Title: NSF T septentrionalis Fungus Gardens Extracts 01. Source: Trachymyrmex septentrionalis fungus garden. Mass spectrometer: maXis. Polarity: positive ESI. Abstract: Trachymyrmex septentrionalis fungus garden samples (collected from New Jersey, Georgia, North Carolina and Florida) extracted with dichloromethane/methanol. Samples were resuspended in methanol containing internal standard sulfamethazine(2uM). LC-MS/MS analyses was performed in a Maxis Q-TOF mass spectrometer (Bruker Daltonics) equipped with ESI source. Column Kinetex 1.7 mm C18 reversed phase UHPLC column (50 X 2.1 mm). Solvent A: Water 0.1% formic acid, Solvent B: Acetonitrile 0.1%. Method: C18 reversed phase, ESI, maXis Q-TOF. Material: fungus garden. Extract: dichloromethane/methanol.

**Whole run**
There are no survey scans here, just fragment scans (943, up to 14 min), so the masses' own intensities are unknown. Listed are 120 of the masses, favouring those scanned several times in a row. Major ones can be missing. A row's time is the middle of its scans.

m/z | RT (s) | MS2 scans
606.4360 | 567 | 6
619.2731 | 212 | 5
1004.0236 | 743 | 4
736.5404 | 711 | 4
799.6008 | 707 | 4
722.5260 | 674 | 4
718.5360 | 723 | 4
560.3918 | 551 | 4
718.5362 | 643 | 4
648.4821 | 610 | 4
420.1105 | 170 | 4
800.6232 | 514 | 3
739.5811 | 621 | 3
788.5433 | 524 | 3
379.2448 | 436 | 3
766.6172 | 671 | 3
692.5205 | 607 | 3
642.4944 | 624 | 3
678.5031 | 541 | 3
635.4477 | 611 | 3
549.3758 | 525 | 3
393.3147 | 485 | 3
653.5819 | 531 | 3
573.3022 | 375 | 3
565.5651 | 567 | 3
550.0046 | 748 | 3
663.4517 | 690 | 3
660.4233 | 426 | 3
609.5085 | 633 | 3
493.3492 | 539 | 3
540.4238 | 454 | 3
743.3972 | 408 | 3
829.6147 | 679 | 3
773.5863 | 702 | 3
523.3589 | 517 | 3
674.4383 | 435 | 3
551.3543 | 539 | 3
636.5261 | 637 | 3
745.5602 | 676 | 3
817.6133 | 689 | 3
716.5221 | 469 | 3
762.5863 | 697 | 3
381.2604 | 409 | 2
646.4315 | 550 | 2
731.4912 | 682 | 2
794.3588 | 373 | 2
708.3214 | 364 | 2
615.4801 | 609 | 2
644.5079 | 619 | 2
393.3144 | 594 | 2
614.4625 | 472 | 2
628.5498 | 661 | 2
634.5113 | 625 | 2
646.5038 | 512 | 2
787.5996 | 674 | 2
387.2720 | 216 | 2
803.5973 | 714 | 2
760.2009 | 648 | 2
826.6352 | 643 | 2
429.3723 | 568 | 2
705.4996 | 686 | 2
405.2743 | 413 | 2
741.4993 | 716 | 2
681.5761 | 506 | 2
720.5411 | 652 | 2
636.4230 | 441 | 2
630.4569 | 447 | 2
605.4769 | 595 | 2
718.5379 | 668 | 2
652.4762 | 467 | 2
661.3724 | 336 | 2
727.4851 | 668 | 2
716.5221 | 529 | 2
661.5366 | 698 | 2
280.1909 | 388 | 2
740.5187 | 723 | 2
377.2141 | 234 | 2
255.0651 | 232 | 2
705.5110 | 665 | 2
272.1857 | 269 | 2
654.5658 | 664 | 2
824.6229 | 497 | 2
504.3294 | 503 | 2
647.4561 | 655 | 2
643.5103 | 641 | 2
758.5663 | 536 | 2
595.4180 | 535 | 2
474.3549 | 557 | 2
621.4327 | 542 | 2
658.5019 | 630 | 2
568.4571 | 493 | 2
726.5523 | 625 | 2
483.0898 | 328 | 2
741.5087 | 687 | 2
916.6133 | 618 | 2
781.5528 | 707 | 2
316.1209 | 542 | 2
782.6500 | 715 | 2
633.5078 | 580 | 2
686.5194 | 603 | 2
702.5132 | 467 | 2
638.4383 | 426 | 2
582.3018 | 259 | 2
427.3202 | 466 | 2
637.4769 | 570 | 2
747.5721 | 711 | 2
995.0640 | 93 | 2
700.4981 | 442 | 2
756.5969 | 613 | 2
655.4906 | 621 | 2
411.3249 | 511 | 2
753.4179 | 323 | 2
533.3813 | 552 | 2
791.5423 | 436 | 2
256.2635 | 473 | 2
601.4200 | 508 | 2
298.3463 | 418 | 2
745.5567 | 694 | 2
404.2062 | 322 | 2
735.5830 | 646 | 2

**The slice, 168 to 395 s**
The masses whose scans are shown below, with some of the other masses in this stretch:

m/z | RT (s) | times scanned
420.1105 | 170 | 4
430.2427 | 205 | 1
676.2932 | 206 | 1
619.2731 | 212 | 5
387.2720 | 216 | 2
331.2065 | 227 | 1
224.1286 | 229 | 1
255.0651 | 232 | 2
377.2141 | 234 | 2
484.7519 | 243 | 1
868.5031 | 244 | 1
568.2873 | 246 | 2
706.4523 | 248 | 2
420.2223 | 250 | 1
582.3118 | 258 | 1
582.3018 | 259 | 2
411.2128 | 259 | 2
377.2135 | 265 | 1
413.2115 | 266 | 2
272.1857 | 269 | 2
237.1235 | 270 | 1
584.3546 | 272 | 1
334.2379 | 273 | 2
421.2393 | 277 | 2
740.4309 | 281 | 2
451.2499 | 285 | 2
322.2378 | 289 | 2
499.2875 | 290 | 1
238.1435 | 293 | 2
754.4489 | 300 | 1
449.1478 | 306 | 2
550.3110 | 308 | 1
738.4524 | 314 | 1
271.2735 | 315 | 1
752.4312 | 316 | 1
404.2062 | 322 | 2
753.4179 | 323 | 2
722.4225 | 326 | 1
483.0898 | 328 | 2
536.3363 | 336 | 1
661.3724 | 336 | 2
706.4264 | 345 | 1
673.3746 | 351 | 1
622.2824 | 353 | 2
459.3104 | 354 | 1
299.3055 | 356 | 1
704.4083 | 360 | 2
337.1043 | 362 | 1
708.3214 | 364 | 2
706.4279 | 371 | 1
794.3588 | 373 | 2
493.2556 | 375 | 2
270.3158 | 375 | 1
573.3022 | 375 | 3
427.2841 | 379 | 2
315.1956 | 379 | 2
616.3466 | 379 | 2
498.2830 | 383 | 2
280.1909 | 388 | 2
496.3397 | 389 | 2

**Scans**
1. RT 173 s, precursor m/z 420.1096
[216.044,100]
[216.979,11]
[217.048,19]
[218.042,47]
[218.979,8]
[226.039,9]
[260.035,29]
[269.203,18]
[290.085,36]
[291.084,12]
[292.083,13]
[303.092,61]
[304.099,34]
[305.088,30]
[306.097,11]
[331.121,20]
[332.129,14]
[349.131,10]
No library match. Tentative formulas, best first: C18H21F3NO5S+ 0.71.

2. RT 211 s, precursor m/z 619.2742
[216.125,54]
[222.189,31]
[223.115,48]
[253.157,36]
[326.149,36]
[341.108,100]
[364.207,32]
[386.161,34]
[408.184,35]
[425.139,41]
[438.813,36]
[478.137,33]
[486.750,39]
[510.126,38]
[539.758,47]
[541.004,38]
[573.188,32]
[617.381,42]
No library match. No formula scored well.

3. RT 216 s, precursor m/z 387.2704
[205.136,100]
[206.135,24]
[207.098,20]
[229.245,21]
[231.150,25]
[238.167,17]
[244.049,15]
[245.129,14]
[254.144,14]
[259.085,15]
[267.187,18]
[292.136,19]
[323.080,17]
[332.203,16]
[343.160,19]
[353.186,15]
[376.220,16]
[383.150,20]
Best ion formula, uncertain: C20H36N4NaO2+. This scan alone may not settle the call. Some main peaks are unassigned, so the spectrum may be mixed.

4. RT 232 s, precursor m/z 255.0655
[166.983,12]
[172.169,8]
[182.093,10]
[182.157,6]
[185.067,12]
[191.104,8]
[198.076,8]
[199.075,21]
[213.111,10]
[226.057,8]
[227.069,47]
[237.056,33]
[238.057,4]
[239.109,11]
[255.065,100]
Ion C15H11O4+, likely [M+H]+ of C15H10O4; structure open.

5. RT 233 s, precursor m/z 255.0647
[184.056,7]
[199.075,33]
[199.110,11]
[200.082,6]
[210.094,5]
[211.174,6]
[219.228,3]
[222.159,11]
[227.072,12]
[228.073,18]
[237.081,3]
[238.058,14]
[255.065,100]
Composition C15H11O4+; not identified further.

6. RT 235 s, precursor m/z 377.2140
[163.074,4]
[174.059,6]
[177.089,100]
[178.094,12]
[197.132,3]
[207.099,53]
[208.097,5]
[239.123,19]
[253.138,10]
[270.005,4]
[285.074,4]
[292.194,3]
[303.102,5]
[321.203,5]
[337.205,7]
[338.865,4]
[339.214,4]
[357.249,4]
[M+H]+ of C14H28N6O6: COCN(CO)c1nc(N(COC)COC)nc(N(COC)COC)n1, or an isomer much like it. (p = 0.94). Class: Organonitrogen compounds.
Possible structures for C14H28N6O6 [M+H]+ (probability): COCN(CO)c1nc(N(COC)COC)nc(N(COC)COC)n1, p=0.48; not listed, p=0.52

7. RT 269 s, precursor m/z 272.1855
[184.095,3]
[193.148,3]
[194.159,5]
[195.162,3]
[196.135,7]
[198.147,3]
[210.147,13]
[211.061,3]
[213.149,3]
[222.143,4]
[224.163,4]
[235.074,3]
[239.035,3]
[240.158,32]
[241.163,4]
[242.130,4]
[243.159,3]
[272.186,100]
Best ion formula, uncertain: C14H26NO4+.

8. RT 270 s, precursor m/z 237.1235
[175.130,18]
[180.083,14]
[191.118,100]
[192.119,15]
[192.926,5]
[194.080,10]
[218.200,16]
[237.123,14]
Ion C12H17N2O3+, likely [M+H]+ of C12H16N2O3; structure open. (p = 0.73).
Possible structures for C12H16N2O3 [M+H]+ (probability): 4-methyl-2-(pyridine-3-carbonylamino)pentanoic acid, CC(C)CC(NC(=O)c1cccnc1)C(=O)O, p=0.46; not listed, p=0.54

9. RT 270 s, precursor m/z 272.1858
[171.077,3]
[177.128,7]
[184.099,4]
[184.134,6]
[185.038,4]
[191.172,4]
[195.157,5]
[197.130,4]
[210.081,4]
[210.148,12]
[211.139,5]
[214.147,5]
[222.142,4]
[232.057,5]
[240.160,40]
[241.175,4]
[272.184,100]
Best ion formula, uncertain: C14H26NO4+. Another ion of the same compound would help confirm this. (p = 0.50)

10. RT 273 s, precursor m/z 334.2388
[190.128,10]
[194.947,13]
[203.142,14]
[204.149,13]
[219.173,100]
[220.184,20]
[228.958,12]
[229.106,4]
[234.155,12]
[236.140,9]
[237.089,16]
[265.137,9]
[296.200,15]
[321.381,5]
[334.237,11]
Best ion formula, uncertain: C20H32NO3+. This scan alone may not settle the call. (p = 0.79)

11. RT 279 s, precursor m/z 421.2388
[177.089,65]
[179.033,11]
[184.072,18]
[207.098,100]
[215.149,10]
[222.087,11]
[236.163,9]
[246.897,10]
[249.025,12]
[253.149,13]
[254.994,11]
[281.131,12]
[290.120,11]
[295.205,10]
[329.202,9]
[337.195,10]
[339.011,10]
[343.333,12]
[M+H]+ of C16H32N6O7; best candidate, uncertain: COCOCN(COC)c1nc(N(COC)COC)nc(N(COC)COC)n1. This scan alone may not settle the call. (p = 0.63).
Possible structures for C16H32N6O7 [M+H]+ (probability): COCOCN(COC)c1nc(N(COC)COC)nc(N(COC)COC)n1, p=0.63; not listed, p=0.37

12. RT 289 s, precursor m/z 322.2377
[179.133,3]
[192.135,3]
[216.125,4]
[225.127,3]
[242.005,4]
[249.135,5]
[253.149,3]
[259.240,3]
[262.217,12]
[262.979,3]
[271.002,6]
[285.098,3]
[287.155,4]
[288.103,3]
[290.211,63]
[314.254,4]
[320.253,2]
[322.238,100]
Ion C19H32NO3+, likely [M+H]+ of C19H31NO3; structure open. (p = 0.72)

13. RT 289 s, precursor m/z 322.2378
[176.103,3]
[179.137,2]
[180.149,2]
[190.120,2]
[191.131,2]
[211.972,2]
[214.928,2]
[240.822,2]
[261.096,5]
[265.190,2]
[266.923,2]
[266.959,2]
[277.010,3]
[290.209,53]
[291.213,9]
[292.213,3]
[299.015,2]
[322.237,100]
Composition C19H32NO3+; not identified further. This scan alone may not settle the call.

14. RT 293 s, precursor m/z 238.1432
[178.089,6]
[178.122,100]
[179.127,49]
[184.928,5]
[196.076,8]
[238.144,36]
Ion C13H20NO3+, likely [M+H]+ of C13H19NO3; structure open. (p = 0.81)

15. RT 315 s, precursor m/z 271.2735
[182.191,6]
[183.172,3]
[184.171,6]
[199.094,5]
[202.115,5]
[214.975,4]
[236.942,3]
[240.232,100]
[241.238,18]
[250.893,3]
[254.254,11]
[M+H]+ of C16H34N2O; a weak lead is N-[3-(methylamino)propyl]dodecanamide, CCCCCCCCCCCC(=O)NCCCNC or something close to it. This scan alone may not settle the call. (p = 0.54)

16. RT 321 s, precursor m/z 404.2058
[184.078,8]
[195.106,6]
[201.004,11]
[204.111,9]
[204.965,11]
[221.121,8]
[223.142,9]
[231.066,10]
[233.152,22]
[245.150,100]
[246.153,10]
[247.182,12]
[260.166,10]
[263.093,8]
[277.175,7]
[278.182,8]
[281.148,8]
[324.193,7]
Best ion formula, uncertain: C22H30NO6+. This scan alone may not settle the call. Some main peaks are unassigned, so the spectrum may be mixed.

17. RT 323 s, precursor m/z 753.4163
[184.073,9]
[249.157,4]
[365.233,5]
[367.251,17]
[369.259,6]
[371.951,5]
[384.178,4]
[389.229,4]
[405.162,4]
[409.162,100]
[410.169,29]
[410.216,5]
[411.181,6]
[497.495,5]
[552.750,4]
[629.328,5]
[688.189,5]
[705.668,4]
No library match. Tentative formulas, best first: C38H61N2O13+ 0.18.

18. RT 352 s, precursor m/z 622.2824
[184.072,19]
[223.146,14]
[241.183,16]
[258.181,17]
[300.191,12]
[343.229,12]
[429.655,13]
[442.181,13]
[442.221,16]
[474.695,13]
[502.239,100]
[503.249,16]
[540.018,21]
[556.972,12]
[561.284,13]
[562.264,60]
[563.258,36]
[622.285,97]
Best ion formula, uncertain: C29H45NNaO12+. This scan alone may not settle the call. (p = 0.71)

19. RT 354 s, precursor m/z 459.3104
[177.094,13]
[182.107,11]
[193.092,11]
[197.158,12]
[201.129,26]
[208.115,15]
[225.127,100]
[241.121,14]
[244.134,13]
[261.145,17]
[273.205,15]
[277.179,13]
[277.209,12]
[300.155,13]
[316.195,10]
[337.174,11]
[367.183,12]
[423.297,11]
Best ion formula, uncertain: C28H43O5+.

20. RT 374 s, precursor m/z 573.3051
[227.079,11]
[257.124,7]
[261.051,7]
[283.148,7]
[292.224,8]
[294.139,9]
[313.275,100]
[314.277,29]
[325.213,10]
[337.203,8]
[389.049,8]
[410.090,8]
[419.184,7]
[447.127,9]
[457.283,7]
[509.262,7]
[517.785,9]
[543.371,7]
A weak lead: LPI 16:0, C25H49O12P, [M+H]+. This scan alone may not settle the call. (p = 0.68)

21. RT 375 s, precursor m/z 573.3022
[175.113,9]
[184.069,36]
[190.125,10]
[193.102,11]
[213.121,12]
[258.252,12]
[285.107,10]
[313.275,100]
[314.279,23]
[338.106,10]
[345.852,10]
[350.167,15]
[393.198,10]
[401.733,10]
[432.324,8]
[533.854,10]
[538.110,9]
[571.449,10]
Best ion formula, uncertain: C25H50O12P+. This scan alone may not settle the call.

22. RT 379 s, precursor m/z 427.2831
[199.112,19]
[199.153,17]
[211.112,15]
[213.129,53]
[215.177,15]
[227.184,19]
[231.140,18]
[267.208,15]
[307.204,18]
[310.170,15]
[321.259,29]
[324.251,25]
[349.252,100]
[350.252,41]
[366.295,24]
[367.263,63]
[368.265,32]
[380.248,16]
Best ion formula, uncertain: C27H39O4+. Some main peaks are unassigned, so the spectrum may be mixed.

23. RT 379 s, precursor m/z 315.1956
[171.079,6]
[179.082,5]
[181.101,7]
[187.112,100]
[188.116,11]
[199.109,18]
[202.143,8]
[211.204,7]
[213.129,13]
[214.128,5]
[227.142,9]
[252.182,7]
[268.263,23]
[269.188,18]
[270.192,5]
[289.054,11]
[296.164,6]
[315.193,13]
[M+H]+ of C20H26O3; a weak lead is CC(C)c1ccc2c(c1)C(=O)CC1C(C)(C(=O)O)CCCC21C or something close to it. (p = 0.65). Class: Prenol lipids.
Possible structures for C20H26O3 [M+H]+ (probability): CC(C)c1ccc2c(c1)C(=O)CC1C(C)(C(=O)O)CCCC21C, p=0.43; not listed, p=0.57

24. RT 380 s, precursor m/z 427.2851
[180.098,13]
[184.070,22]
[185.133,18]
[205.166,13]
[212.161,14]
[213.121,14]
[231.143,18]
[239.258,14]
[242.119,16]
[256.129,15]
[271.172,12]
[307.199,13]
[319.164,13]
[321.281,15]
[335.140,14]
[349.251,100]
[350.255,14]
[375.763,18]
Best ion formula, uncertain: C27H39O4+. This scan alone may not settle the call. Some main peaks are unassigned, so the spectrum may be mixed.

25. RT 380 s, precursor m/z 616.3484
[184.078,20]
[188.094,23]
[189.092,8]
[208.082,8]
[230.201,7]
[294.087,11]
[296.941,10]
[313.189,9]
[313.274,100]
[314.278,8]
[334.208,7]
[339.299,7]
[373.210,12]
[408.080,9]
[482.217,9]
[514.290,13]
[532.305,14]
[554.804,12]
Best ion formula, uncertain: C27H55NO12P+. This scan alone may not settle the call. (p = 0.75).
Possible structures for C27H54NO12P [M+H]+ (probability): CCCCCCCCCCCCCCCC(=O)OCC(O)COP(=O)(O)OCCNCC1(O)OCC(O)C(O)C1O, p=0.09; CCCCCCCCCCCCCCCC(=O)OC(CO)COP(=O)(O)OCCNCC1(O)OCC(O)C(O)C1O, p=0.05; not listed, p=0.86

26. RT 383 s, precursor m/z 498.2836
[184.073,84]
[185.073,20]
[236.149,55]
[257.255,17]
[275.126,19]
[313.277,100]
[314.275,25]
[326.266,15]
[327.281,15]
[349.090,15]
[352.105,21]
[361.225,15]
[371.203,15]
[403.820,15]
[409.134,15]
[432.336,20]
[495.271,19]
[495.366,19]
Best ion formula, uncertain: C22H45NO9P+. This scan alone may not settle the call.

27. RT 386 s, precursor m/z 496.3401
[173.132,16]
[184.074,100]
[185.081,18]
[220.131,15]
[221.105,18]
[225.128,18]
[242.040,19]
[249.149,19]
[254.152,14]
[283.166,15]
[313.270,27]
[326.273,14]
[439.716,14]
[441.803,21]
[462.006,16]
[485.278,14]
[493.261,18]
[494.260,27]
Best ion formula, uncertain: C24H51NO7P+.

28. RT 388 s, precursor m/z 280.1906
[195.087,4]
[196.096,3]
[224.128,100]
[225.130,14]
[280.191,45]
Ion C16H26NO3+, likely [M+H]+ of C16H25NO3; structure open. (p = 0.96)

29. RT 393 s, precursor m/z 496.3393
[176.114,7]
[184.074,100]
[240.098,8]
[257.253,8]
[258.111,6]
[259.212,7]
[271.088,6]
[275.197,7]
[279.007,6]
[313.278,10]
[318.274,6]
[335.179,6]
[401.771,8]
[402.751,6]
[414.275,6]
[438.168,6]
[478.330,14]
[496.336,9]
Composition C24H51NO7P+; not identified further. (p = 1.00) Class: Glycerophospholipids.

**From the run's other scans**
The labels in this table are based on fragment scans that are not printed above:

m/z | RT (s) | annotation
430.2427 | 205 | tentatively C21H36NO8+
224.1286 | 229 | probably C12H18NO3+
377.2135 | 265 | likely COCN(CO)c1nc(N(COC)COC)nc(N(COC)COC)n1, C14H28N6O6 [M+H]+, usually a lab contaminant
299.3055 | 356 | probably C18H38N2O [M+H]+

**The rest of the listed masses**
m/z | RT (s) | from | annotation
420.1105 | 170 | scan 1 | unknown
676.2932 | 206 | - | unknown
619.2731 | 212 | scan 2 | unknown
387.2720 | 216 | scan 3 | tentatively C20H36N4NaO2+ (the spectrum may be mixed)
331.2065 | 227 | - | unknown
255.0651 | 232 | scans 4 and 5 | probably C15H10O4 [M+H]+
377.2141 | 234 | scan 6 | COCN(CO)c1nc(N(COC)COC)nc(N(COC)COC)n1 or an isomer, C14H28N6O6 [M+H]+, usually a lab contaminant
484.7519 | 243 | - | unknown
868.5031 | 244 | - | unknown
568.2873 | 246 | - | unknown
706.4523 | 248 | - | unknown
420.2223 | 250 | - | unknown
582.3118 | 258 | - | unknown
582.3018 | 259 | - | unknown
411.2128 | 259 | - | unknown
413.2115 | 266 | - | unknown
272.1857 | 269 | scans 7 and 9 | tentatively C14H26NO4+
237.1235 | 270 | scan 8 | probably C12H16N2O3 [M+H]+
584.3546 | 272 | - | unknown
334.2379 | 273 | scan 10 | tentatively C20H32NO3+
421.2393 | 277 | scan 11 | tentatively COCOCN(COC)c1nc(N(COC)COC)nc(N(COC)COC)n1, C16H32N6O7 [M+H]+, usually a lab contaminant
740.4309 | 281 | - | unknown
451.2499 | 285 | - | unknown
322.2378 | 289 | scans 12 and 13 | probably C19H31NO3 [M+H]+
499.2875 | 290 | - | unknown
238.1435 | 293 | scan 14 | probably C13H19NO3 [M+H]+
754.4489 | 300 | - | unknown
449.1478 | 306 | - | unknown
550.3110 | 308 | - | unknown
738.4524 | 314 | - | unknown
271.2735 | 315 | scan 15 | tentatively N-[3-(methylamino)propyl]dodecanamide or an isomer, C16H34N2O [M+H]+, usually a lab contaminant
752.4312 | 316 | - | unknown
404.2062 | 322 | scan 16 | tentatively C22H30NO6+ (the spectrum may be mixed)
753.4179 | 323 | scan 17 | unknown
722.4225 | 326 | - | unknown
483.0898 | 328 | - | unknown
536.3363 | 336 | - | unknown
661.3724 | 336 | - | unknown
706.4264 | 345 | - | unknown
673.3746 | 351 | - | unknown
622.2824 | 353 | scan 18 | tentatively C29H45NNaO12+
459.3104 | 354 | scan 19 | tentatively C28H43O5+
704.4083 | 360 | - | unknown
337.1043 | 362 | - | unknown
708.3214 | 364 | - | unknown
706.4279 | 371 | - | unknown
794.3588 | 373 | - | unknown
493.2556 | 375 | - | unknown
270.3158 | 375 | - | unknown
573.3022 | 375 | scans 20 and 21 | tentatively LPI 16:0, C25H49O12P [M+H]+
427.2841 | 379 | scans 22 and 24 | tentatively C27H39O4+ (the spectrum may be mixed)
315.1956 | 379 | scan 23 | tentatively CC(C)c1ccc2c(c1)C(=O)CC1C(C)(C(=O)O)CCCC21C or an isomer, C20H26O3 [M+H]+
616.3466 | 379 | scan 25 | tentatively C27H55NO12P+
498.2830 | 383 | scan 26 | tentatively C22H45NO9P+
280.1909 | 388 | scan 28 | probably C16H25NO3 [M+H]+
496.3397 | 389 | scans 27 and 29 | tentatively C24H51NO7P+